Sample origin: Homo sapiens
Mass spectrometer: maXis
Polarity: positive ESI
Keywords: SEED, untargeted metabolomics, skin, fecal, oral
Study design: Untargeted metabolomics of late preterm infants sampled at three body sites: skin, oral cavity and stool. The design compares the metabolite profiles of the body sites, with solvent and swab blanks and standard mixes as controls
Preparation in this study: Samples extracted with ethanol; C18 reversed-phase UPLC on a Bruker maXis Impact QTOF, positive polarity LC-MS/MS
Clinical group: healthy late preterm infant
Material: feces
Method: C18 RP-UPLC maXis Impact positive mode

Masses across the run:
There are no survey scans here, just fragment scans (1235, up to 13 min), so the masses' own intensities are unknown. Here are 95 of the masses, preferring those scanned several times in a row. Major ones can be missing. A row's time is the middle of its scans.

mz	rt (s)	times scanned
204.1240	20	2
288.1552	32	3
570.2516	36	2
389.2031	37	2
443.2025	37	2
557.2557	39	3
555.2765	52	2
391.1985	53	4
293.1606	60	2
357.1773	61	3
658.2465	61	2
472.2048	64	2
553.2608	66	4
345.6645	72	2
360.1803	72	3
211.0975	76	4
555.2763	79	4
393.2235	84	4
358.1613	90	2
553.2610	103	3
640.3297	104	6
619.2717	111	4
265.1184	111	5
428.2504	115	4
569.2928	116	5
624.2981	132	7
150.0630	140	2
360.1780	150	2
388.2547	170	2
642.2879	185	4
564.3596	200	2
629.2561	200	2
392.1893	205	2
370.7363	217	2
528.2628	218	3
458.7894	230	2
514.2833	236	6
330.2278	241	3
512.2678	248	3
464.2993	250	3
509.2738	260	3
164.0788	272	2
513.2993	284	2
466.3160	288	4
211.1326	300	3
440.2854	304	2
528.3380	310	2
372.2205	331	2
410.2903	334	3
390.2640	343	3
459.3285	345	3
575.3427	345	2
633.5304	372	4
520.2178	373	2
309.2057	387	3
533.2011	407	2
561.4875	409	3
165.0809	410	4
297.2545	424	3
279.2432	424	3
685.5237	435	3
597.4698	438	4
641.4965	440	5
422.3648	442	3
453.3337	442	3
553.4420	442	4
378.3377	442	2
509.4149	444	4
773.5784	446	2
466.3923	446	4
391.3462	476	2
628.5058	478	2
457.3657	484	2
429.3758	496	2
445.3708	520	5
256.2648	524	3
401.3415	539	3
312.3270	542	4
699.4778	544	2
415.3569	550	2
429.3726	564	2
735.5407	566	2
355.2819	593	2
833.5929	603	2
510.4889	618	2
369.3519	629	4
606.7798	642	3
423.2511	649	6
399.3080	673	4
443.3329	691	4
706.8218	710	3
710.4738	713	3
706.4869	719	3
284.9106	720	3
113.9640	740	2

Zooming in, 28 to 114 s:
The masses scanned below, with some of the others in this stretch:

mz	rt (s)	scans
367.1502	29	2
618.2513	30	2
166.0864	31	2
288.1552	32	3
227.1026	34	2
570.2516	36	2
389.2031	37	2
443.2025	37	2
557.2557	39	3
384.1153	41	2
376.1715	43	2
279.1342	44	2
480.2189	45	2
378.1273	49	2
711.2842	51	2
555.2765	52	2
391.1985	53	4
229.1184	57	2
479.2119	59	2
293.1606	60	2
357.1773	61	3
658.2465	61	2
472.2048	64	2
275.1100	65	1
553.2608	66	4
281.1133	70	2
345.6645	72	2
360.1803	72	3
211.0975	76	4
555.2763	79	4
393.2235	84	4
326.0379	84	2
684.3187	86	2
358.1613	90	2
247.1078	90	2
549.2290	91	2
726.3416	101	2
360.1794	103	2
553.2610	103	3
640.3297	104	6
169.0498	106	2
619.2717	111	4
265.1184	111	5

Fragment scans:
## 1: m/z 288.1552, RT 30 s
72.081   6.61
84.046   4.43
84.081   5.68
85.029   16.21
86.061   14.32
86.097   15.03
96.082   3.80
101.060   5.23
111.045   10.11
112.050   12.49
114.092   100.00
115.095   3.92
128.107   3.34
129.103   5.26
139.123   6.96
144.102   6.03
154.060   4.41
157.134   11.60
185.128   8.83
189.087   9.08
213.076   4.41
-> Tentative composition C12H22N3O5+.
Fragment ions:
213.076 = C10H13O5+ (C2H9N3 lost)
189.087 = C7H13N2O4+ (C5H9NO lost)
185.128 = C9H17N2O2+ (C3H5NO3 lost)
157.134 = C8H17N2O+ (C4H5NO4 lost)
144.102 = C7H14NO2+ (C5H8N2O3 lost)
139.123 = C8H15N2+ (C4H7NO5 lost)
114.092 = C6H12NO+ (C6H10N2O4 lost)
101.060 = C5H9O2+ (C7H13N3O3 lost)
86.097 = C5H12N+
86.061 = C4H8NO+
85.029 = C4H5O2+
84.081 = C5H10N+
72.081 = C4H10N+

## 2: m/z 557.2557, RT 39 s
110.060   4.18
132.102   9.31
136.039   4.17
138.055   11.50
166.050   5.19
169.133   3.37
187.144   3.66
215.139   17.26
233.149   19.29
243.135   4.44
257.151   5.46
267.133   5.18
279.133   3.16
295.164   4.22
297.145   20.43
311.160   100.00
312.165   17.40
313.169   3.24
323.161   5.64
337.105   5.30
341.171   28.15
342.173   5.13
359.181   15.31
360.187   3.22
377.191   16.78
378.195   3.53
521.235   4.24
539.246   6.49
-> Precursor loses C12H20O10 to 233.149. Small ions: 138.055 C7H8NO2+, 132.102 C6H14NO2+. Formula: undetermined. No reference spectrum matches.

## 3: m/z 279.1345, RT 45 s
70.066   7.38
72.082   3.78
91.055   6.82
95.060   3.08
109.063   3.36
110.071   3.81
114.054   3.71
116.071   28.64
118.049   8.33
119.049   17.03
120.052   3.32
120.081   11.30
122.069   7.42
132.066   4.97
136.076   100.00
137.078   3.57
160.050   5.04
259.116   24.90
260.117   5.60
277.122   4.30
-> [M+H]+ of C14H18N2O4; probably tyrosyl-proline, NC(Cc1ccc(O)cc1)C(=O)N1CCCC1C(=O)O or a near isomer. Likely class: Carboxylic acids and derivatives.
Fragment ions:
136.076 = C8H10NO+ (C6H9NO3 lost)
132.066 = C5H10NO3+ (C9H9NO lost)
120.081 = C8H10N+ (C6H9NO4 lost)
119.049 = C8H7O+ (C6H12N2O3 lost)
118.049 = C4H8NO3+ (C10H11NO lost)
116.071 = C5H10NO2+ (C9H9NO2 lost)
91.055 = C7H7+ (C7H12N2O4 lost)
70.066 = C4H8N+

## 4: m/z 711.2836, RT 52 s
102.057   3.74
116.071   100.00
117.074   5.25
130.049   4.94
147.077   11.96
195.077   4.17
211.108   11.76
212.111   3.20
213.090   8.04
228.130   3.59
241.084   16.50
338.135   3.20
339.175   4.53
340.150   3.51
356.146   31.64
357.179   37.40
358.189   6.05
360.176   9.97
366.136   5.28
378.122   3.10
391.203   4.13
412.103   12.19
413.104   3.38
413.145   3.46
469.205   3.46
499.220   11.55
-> Tentative composition C30H43N6O14+. This ion alone may not settle the call.
Fragment ions:
412.103 = C21H18NO8+
356.146 = C15H22N3O7+
339.175 = C25H23O+
241.084 = C11H9N6O+
211.108 = C10H15N2O3+
195.077 = C9H11N2O3+
147.077 = C5H11N2O3+
130.049 = C5H8NO3+
116.071 = C5H10NO2+

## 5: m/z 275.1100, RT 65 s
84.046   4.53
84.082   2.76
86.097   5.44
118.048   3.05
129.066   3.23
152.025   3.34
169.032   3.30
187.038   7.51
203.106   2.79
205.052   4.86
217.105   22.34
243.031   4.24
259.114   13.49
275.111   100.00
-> Small ions: 129.066 C5H9N2O2+, 86.097 C5H12N+. Formula: undetermined. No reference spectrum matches.

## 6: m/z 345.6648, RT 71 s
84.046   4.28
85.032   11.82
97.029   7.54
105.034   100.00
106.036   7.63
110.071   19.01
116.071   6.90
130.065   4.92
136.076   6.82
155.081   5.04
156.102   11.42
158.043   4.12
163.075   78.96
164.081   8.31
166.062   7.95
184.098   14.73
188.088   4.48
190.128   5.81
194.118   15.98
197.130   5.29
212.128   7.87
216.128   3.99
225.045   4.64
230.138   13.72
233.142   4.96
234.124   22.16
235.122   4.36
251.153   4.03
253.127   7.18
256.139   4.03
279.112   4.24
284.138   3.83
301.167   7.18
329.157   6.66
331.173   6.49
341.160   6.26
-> Small ions: 136.076 C8H10NO+, 97.029 C5H5O2+. Formula: undetermined. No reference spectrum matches.

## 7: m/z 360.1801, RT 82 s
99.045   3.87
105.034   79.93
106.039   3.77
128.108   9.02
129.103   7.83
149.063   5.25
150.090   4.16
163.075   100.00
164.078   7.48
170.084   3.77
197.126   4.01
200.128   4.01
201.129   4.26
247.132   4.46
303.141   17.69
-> Tentatively Di(propylene glycol) dibenzoate, CC(COCC(C)OC(=O)c1ccccc1)OC(=O)c1ccccc1 (C20H22O5, [M+NH4]+). Likely class: Benzene and substituted derivatives.
Possible structures for C20H22O5 [M+NH4]+ (probability):
Di(propylene glycol) dibenzoate, CC(COCC(C)OC(=O)c1ccccc1)OC(=O)c1ccccc1 (0.61)
2-(2-benzoyloxypropoxy)propyl benzoate, CC(COC(=O)c1ccccc1)OCC(C)OC(=O)c1ccccc1 (0.14)
2-(1-benzoyloxypropan-2-yloxy)propyl benzoate, CC(COC(=O)c1ccccc1)OC(C)COC(=O)c1ccccc1 (0.06)
3-(3-benzoyloxypropoxy)propyl benzoate, O=C(OCCCOCCCOC(=O)c1ccccc1)c1ccccc1 (0.04)
not listed (0.15)
Fragment ions:
200.128 = C10H18NO3+ (C10H8O2 lost)
163.075 = C10H11O2+ (C10H15NO3 lost)
105.034 = C7H5O+

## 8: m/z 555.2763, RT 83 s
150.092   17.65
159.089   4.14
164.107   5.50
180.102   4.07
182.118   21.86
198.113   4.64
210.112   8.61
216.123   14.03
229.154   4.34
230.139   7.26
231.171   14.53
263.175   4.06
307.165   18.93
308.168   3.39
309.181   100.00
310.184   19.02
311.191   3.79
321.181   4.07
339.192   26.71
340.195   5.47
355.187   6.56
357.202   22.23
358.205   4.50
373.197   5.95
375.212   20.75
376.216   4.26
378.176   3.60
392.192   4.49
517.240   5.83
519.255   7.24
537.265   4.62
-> Precursor loses C6H12O6 to 375.212, C12H20O10 to 231.171. Small ions: 164.107 C10H14NO+, 150.092 C9H12NO+. Formula: undetermined. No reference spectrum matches.

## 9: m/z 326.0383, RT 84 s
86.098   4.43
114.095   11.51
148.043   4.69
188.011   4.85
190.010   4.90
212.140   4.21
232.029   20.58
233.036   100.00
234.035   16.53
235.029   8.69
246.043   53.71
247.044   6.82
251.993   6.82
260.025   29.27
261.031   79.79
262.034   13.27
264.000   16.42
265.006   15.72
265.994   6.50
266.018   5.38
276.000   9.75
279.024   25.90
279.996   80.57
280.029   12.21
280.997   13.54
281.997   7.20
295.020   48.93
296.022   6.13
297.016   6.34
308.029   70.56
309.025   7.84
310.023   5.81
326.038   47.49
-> [M+H]+ of C11H11N5O3S2, probably Urothion, CSc1c(C(O)CO)sc2nc3nc(N)[nH]c(=O)c3nc12.
Possible structures for C11H11N5O3S2 [M+H]+ (probability):
Urothion, CSc1c(C(O)CO)sc2nc3nc(N)[nH]c(=O)c3nc12 (0.77)
not listed (0.23)
Fragment ions:
326.038 = C11H12N5O3S2+ (precursor)
295.020 = C10H9N5O2S2+•
279.996 = C9H6N5O2S2+ (C2H6O lost)
279.024 = C10H9N5OS2+•
276.000 = C10H6N5OS2+
261.031 = C10H7N5O2S+•
260.025 = C10H6N5O2S+
235.029 = C9H7N4O2S+ (C2H5NOS lost)
233.036 = C9H7N5OS+•
232.029 = C9H6N5OS+ (C2H6O2S lost)
190.010 = C5H8N3OS2+ (C6H4N2O2 lost)

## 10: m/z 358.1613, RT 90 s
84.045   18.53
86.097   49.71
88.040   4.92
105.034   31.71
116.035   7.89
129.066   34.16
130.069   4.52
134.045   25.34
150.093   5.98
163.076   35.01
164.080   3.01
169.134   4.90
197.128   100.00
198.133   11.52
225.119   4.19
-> Ion C15H24N3O7+, likely [M+H]+ of C15H23N3O7; structure open.
Fragment ions:
197.128 = C10H17N2O2+ (C5H7NO5 lost)
169.134 = C9H17N2O+ (C6H7NO6 lost)
163.076 = C10H11O2+ (C5H13N3O5 lost)
134.045 = C4H8NO4+
129.066 = C5H9N2O2+
116.035 = C4H6NO3+
105.034 = C7H5O+
88.040 = C3H6NO2+
86.097 = C5H12N+
84.045 = C4H6NO+

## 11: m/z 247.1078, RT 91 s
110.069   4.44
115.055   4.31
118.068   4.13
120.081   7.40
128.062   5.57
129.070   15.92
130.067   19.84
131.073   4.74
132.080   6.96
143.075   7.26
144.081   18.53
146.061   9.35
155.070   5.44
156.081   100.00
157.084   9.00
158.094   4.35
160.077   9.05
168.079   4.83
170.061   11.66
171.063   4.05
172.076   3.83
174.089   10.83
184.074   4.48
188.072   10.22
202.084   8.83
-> Tentative composition C13H15N2O3+. The call may need more than this one scan.
Fragment ions:
170.061 = C11H8NO+ (C2H7NO2 lost)
156.081 = C11H10N+ (C2H5NO3 lost)
155.070 = C8H11O3+ (C5H4N2 lost)
144.081 = C10H10N+ (C3H5NO3 lost)
132.080 = C9H10N+ (C4H5NO3 lost)
129.070 = C10H9+ (C3H6N2O3 lost)
120.081 = C8H10N+ (C5H5NO3 lost)
115.055 = C9H7+ (C4H8N2O3 lost)

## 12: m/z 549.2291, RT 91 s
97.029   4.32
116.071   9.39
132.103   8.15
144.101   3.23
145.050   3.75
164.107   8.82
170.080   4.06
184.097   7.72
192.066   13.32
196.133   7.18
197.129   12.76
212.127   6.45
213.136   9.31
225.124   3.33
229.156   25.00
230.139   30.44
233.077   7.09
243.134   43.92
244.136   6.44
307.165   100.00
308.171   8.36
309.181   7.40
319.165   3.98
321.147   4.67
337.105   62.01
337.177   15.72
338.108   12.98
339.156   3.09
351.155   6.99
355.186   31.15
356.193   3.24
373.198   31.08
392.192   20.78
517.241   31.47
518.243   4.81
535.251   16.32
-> Precursor loses C6H8O6 to 373.198. Small ions: 164.107 C10H14NO+, 116.071 C5H10NO2+. Formula: undetermined. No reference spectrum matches.

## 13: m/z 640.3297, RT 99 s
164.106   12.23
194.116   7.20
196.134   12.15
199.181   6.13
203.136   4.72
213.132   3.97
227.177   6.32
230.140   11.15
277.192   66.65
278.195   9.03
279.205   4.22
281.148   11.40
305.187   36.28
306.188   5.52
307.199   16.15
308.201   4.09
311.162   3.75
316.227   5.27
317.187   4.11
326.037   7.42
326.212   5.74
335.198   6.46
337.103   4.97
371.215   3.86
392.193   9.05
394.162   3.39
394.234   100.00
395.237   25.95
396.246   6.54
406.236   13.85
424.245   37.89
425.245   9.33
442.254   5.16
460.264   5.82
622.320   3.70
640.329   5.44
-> Formula: undetermined. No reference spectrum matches.

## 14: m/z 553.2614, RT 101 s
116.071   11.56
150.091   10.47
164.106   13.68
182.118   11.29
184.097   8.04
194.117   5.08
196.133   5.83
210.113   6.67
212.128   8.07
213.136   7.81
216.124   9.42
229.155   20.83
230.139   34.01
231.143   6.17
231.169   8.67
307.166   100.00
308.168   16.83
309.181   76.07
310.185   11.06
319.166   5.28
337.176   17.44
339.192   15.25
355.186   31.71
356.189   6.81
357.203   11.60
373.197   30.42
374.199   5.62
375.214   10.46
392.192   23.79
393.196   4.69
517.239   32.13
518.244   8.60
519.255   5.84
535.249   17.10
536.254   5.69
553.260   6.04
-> Tentative composition C23H41N2O13+.
Fragment ions:
553.260 = C23H41N2O13+ (precursor)
535.249 = C23H39N2O12+ (H2O lost)
517.239 = C23H37N2O11+ (2 H2O lost)
392.192 = C17H30NO9+ (C6H11NO4 lost)
375.214 = C17H31N2O7+ (C6H10O6 lost)
373.197 = C17H29N2O7+ (C6H12O6 lost)
357.203 = C17H29N2O6+ (C6H12O7 lost)
355.186 = C17H27N2O6+ (C6H14O7 lost)
339.192 = C17H27N2O5+
309.181 = C16H25N2O4+
230.139 = C11H20NO4+
229.155 = C11H21N2O3+
216.124 = C10H18NO4+
212.128 = C11H18NO3+
210.113 = C11H16NO3+
196.133 = C11H18NO2+
194.117 = C11H16NO2+
184.097 = C9H14NO3+
182.118 = C10H16NO2+
164.106 = C10H14NO+
150.091 = C9H12NO+
116.071 = C5H10NO2+

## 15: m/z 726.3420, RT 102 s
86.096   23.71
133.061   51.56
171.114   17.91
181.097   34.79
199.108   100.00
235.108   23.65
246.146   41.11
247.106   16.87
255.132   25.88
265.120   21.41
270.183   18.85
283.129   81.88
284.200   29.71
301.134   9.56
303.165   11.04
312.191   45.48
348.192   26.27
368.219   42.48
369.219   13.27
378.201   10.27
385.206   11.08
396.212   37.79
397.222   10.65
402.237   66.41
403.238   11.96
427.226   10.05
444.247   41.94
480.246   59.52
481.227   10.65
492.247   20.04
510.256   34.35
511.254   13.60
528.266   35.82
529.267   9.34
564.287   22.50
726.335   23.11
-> Tentative composition C29H52N5O16+.
Fragment ions:
726.335 = C29H52N5O16+ (precursor)
511.254 = C26H39O10+
510.256 = C22H40NO12+
480.246 = C21H38NO11+
444.247 = C19H34N5O7+
397.222 = C21H33O7+
368.219 = C18H30N3O5+
348.192 = C18H26N3O4+
301.134 = C20H17N2O+
284.200 = C17H24N4+•
283.129 = C13H19N2O5+
265.120 = C16H15N3O+•
246.146 = C10H20N3O4+
235.108 = C12H15N2O3+
199.108 = C9H15N2O3+
181.097 = C9H13N2O2+
133.061 = C4H9N2O3+
86.096 = C5H12N+

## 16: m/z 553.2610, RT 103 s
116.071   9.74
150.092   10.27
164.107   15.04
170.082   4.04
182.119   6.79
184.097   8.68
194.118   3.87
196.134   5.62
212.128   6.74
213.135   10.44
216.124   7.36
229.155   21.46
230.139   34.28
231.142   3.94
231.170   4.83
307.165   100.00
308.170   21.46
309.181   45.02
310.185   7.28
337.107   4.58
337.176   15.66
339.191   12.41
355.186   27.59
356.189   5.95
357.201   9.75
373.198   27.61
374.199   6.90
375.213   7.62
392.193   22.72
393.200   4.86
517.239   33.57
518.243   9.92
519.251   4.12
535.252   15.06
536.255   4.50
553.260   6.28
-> Tentative composition C23H41N2O13+.
Fragment ions:
553.260 = C23H41N2O13+ (precursor)
535.252 = C23H39N2O12+ (H2O lost)
517.239 = C23H37N2O11+ (2 H2O lost)
392.193 = C17H30NO9+ (C6H11NO4 lost)
375.213 = C17H31N2O7+ (C6H10O6 lost)
373.198 = C17H29N2O7+ (C6H12O6 lost)
357.201 = C17H29N2O6+ (C6H12O7 lost)
355.186 = C17H27N2O6+ (C6H14O7 lost)
339.191 = C17H27N2O5+
309.181 = C16H25N2O4+
231.170 = C11H23N2O3+
230.139 = C11H20NO4+
229.155 = C11H21N2O3+
216.124 = C10H18NO4+
212.128 = C11H18NO3+
196.134 = C11H18NO2+
184.097 = C9H14NO3+
170.082 = C8H12NO3+
164.107 = C10H14NO+
150.092 = C9H12NO+
116.071 = C5H10NO2+

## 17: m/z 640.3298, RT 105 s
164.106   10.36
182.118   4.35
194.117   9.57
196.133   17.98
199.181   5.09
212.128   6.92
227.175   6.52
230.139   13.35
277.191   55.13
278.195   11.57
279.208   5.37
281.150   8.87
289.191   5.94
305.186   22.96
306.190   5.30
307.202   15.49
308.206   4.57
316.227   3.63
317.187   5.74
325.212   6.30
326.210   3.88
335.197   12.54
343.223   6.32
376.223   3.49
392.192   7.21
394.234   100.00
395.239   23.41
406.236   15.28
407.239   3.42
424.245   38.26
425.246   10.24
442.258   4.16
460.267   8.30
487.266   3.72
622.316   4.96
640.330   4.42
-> Formula: undetermined. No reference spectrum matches.

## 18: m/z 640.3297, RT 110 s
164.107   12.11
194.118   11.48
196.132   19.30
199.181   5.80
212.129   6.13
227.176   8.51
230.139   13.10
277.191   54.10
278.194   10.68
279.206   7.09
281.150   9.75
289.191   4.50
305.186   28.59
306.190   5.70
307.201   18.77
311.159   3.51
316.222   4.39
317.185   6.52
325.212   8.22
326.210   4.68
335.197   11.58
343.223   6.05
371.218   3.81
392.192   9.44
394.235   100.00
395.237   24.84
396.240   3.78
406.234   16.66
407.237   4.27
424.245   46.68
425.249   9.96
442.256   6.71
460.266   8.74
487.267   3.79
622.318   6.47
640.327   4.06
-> Small ions: 164.107 C10H14NO+. Formula: undetermined. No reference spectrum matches.

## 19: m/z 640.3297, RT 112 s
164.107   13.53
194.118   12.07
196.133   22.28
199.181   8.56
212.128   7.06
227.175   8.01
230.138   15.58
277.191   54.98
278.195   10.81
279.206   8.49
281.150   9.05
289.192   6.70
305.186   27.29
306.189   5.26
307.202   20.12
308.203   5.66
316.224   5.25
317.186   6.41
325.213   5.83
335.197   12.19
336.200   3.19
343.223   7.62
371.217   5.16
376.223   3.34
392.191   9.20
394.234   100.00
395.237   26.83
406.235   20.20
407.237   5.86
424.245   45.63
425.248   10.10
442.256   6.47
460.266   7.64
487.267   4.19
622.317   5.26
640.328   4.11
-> Small ions: 164.107 C10H14NO+. Formula: undetermined. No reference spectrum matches.

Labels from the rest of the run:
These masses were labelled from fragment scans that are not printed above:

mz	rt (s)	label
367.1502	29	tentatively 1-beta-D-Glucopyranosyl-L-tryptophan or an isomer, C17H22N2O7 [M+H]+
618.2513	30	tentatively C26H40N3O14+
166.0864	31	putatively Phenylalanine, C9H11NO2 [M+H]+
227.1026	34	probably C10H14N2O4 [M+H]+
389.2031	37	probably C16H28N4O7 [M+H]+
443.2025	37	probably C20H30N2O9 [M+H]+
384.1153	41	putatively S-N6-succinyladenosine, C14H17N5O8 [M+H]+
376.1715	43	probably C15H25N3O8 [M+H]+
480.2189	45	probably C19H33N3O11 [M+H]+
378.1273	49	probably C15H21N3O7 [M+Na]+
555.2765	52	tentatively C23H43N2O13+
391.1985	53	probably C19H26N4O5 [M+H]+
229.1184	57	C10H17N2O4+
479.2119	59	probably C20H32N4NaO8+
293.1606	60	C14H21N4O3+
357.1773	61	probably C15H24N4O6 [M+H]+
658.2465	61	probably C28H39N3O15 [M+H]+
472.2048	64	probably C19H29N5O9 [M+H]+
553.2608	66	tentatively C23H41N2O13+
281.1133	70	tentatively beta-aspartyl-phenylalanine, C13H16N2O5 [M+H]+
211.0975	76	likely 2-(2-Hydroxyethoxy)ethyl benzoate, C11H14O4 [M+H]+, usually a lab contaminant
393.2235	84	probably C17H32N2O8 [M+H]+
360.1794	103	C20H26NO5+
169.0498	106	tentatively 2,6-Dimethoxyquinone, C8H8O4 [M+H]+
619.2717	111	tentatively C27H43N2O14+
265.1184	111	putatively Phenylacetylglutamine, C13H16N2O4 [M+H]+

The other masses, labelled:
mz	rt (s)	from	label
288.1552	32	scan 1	tentatively C12H22N3O5+
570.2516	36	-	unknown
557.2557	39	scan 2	unknown
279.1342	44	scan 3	likely tyrosyl-proline or an isomer, C14H18N2O4 [M+H]+
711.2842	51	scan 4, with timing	probably [2M+H]+ of the molecule that gives 378.1273 (C15H21N3O7)
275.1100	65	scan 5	unknown
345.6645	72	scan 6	unknown
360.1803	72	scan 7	tentatively Di(propylene glycol) dibenzoate, C20H22O5 [M+NH4]+, usually a lab contaminant
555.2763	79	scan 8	unknown
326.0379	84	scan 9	likely Urothion, C11H11N5O3S2 [M+H]+
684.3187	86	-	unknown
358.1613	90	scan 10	probably C15H23N3O7 [M+H]+
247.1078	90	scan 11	tentatively C13H15N2O3+
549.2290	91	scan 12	unknown
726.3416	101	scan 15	tentatively C29H52N5O16+
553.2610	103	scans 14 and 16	tentatively C23H41N2O13+
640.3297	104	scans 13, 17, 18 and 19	unknown

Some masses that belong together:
- At 49 s, 2 masses probably come from one molecule, C15H21N3O7: 378.1273 [M+Na]+ and 711.2842 [2M+H]+.